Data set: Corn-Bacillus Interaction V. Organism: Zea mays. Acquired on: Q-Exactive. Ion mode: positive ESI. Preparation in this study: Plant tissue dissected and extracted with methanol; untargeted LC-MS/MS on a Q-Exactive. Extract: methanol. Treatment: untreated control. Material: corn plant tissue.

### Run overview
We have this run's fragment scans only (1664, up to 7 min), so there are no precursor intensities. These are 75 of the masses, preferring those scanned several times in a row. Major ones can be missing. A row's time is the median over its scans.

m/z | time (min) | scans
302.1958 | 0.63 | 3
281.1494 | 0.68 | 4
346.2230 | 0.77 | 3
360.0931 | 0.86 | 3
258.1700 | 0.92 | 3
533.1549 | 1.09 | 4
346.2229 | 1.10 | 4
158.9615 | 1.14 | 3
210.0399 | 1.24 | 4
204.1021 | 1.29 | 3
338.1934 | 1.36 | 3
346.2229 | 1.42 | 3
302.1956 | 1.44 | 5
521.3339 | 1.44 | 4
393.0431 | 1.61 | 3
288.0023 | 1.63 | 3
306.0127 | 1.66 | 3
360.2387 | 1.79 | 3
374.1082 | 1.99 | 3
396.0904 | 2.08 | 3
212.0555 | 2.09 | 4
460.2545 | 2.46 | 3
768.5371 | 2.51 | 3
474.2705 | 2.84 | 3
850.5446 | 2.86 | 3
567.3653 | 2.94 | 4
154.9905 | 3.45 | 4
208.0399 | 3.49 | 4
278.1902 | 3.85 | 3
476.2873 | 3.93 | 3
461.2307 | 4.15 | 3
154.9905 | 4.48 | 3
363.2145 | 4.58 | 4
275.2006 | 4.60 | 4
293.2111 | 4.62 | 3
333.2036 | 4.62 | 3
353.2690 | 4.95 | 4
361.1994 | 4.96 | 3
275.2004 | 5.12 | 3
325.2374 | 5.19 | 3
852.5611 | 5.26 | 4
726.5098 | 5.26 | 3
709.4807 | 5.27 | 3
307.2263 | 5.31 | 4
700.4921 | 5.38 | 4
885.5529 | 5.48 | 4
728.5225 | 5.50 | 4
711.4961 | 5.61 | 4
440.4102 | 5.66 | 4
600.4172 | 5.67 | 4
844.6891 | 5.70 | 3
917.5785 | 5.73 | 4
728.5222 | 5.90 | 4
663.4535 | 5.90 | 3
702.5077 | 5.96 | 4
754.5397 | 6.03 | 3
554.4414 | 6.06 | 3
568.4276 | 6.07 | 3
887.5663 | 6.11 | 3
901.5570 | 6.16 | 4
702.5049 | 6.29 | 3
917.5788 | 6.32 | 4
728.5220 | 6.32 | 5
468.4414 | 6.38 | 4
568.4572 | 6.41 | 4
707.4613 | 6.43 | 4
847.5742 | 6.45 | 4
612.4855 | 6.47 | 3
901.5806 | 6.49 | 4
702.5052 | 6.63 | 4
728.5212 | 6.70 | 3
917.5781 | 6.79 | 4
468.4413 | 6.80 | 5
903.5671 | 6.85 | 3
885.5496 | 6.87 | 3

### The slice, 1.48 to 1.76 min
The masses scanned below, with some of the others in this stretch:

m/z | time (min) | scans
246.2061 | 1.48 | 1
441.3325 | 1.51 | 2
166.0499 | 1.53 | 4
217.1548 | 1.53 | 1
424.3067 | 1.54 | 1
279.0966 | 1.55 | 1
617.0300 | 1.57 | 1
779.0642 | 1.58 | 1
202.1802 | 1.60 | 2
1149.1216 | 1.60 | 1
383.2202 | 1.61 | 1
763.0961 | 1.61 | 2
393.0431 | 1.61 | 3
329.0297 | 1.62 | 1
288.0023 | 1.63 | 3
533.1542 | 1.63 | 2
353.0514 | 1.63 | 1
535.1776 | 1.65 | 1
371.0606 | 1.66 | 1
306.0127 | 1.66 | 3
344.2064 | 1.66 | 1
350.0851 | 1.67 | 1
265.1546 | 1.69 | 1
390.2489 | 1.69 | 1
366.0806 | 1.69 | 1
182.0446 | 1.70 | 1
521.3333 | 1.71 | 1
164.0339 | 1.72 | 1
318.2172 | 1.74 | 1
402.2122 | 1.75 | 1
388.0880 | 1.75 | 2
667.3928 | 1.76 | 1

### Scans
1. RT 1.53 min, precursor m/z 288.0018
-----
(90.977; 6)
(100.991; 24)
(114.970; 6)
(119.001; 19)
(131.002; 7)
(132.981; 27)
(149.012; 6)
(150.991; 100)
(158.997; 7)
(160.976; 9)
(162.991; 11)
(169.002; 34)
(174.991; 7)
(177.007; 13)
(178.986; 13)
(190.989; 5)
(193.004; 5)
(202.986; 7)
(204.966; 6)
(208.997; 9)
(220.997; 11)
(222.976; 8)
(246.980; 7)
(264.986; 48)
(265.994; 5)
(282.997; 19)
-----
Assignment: Probably not a sample metabolite as such: calcium adduct ion, CaC9H9N2O5Na+.

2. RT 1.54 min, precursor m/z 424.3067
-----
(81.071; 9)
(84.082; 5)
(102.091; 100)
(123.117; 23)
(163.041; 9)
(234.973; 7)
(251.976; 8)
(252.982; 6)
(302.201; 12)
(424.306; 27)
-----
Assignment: Ion C24H42NO5+, likely [M+H]+ of C24H41NO5; structure open.

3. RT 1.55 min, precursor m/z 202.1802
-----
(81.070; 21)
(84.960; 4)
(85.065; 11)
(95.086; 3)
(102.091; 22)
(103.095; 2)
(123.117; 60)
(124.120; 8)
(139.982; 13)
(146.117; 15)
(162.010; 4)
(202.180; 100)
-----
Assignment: Ion formula C11H24NO2+; adduct and structure open.
Chance of each structure for C11H23NO2 [M+H]+:
  4-Hydroxy-1-(2-hydroxyethyl)-2,2,6,6-tetramethylpiperidine, CC1(C)CC(O)CC(C)(C)N1CCO 0.13
  none of these 0.87

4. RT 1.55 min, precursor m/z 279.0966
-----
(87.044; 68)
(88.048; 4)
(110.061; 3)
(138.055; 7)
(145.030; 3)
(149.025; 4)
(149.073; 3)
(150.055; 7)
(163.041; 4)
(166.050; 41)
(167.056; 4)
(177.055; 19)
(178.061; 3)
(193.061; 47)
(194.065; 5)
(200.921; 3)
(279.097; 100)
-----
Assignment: Neutral losses: C5H7NO3 to 150.055. Low-mass fragments fit 87.044 C4H7O2+. Tentative formulas, best first: C13H15N2O5+, score 0.29. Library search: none.

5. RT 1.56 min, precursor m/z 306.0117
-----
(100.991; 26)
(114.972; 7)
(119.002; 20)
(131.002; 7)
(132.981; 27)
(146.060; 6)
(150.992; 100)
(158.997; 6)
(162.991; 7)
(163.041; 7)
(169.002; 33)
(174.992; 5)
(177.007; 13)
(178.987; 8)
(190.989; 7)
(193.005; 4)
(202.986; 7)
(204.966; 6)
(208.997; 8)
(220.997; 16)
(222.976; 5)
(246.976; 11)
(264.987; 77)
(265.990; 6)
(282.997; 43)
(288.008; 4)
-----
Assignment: Probably not a sample metabolite as such: iron adduct ion, FeC6H15N2O7Na+.

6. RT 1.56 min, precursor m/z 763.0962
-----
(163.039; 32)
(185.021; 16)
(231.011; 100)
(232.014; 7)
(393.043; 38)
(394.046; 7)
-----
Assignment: Ion formula C30H28NaO22+; adduct and structure open.

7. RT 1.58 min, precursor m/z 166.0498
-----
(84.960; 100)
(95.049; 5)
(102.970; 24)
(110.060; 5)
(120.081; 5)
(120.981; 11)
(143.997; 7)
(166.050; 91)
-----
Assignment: Probably not a sample metabolite as such: calcium adduct ion, CaC2H12N3O3+.

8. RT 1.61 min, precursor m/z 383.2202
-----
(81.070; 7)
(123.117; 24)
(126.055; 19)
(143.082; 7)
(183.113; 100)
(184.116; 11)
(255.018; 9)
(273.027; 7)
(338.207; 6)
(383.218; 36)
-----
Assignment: Ion formula probably C19H31N2O6+.
Chance of each structure for C19H30N2O6 [M+H]+:
  CC1(C)CC(OC(=O)CCC(=O)O)CC(C)(C)N1CCN1C(=O)CCC1=O (in silico) 0.14
  none of these 0.86

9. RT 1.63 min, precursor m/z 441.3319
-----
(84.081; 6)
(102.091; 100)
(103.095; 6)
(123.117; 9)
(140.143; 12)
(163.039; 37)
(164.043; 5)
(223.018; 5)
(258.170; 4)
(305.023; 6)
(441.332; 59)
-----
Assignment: Appears at about the same time as scan 2, and the two masses fit one molecule, C24H41NO5, as [M+H]+ there and [M+NH4]+ here. That would make the ion C24H45N2O5+.
Chance of each structure for C24H44N2O5 [M+H]+:
  CC1(C)CC(OC(=O)CCC(=O)OC2CC(C)(C)N(CCO)C(C)(C)C2)CC(C)(C)N1 (in silico) 0.16
  none of these 0.84

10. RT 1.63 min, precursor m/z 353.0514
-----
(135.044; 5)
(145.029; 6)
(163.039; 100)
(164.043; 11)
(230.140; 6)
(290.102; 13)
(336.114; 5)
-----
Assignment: Ion formula probably C15H13O10+.

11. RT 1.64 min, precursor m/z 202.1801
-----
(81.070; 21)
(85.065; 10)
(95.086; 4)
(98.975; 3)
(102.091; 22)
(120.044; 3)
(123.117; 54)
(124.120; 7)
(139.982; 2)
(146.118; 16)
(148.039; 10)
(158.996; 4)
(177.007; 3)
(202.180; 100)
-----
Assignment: Neutral losses: C4H8 to 146.118. Likely 4-Hydroxy-1-(2-hydroxyethyl)-2,2,6,6-tetramethylpiperidine, CC1(C)CC(O)CC(C)(C)N1CCO (C11H23NO2, [M+H]+).
Chance of each structure for C11H23NO2 [M+H]+:
  4-Hydroxy-1-(2-hydroxyethyl)-2,2,6,6-tetramethylpiperidine, CC1(C)CC(O)CC(C)(C)N1CCO 0.77
  1-(1-hydroxyethyl)-2,2,6,6-tetramethylpiperidin-4-ol, CC(O)N1C(C)(C)CC(O)CC1(C)C 0.05
  none of these 0.18

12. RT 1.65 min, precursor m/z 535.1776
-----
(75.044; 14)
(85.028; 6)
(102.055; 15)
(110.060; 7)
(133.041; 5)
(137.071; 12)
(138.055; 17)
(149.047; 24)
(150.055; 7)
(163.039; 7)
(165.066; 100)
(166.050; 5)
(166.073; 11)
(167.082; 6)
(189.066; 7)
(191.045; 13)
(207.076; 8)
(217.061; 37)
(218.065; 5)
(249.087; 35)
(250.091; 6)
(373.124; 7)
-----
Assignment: Ion formula probably C21H31N2O14+. This ion alone may not settle the call.

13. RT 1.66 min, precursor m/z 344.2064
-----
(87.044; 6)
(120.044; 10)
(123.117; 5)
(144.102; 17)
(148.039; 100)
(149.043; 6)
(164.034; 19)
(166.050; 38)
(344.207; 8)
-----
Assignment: Low-mass fragments fit 87.044 C4H7O2+. Formula: undetermined. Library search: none.

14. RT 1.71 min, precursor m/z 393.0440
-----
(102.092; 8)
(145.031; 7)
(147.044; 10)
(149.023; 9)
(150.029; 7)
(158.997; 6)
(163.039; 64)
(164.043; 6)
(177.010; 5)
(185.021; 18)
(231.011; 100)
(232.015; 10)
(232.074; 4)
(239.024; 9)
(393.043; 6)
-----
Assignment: [M+Na]+ of C15H14O11; best candidate, uncertain: 2-O-Caffeoylhydroxycitric acid, O=C(O)CC(O)(C(=O)O)C(OC(=O)C=Cc1ccc(O)c(O)c1)C(=O)O.
Chance of each structure for C15H14O11 [M+Na]+:
  2-O-Caffeoylhydroxycitric acid, O=C(O)CC(O)(C(=O)O)C(OC(=O)C=Cc1ccc(O)c(O)c1)C(=O)O 0.57
  none of these 0.43

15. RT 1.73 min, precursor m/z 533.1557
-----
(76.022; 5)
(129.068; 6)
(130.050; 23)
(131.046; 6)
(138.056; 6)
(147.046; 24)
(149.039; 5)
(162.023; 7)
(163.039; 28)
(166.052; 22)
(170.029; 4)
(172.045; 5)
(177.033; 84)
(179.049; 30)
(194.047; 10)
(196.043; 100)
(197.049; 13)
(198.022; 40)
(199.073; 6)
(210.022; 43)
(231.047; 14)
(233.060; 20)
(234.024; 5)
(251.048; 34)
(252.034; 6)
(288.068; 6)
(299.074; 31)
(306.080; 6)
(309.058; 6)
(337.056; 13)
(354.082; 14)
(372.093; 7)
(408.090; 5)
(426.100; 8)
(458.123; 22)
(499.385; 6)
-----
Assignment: Neutral losses: C2H5NO2 to 458.123. Ion C20H29N4O11S+, likely [M+H]+ of C20H28N4O11S; structure open. Class: Carboxylic acids and derivatives.

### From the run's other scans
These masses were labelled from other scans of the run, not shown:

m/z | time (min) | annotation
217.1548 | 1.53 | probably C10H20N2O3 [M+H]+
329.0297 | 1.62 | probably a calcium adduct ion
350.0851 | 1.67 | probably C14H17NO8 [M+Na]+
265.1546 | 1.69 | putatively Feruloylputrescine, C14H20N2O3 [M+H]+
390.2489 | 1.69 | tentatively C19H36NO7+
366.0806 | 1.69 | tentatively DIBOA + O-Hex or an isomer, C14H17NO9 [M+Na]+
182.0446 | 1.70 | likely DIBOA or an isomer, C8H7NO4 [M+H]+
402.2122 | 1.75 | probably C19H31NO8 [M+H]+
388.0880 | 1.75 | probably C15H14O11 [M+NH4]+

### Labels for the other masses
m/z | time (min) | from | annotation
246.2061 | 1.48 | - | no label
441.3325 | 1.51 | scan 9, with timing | probably [M+NH4]+ of the molecule that gives 424.3067 (C24H41NO5)
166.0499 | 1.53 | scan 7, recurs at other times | probably a calcium adduct ion (perhaps background, or a peak's tail)
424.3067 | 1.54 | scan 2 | probably C24H41NO5 [M+H]+
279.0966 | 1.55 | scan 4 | no label
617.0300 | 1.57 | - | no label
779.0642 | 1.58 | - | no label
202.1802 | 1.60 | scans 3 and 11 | likely 4-Hydroxy-1-(2-hydroxyethyl)-2,2,6,6-tetramethylpiperidine, C11H23NO2 [M+H]+, usually a lab contaminant
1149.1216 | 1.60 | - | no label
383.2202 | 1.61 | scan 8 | tentatively C19H31N2O6+
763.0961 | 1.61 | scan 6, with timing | probably [2M+Na]+ of the molecule that gives 393.0431 (tentatively 2-O-Caffeoylhydroxycitric acid)
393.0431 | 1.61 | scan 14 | tentatively 2-O-Caffeoylhydroxycitric acid, C15H14O11 [M+Na]+
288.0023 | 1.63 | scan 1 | probably a calcium adduct ion
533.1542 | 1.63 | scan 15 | probably C20H28N4O11S [M+H]+
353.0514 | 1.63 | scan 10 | tentatively C15H13O10+
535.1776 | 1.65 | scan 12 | tentatively C21H31N2O14+
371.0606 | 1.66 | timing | probably [M+H]+ of the molecule that gives 393.0431 (tentatively 2-O-Caffeoylhydroxycitric acid)
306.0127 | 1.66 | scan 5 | probably an iron adduct ion
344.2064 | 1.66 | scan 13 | no label
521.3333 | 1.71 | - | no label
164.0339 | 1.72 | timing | probably [M+H-H2O]+ of the molecule that gives 182.0446 (likely DIBOA or an isomer)
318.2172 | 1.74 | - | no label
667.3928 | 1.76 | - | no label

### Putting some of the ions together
- At 1.54 min, 2 masses probably come from one molecule, C24H41NO5: 424.3067 [M+H]+ and 441.3325 [M+NH4]+.
- At 1.61 min, 3 masses probably come from one molecule, tentatively 2-O-Caffeoylhydroxycitric acid (C15H14O11): 393.0431 [M+Na]+, 371.0606 [M+H]+ and 763.0961 [2M+Na]+.
- At 1.70 min, 2 masses probably come from one molecule, likely DIBOA or an isomer (C8H7NO4): 182.0446 [M+H]+ and 164.0339 [M+H-H2O]+.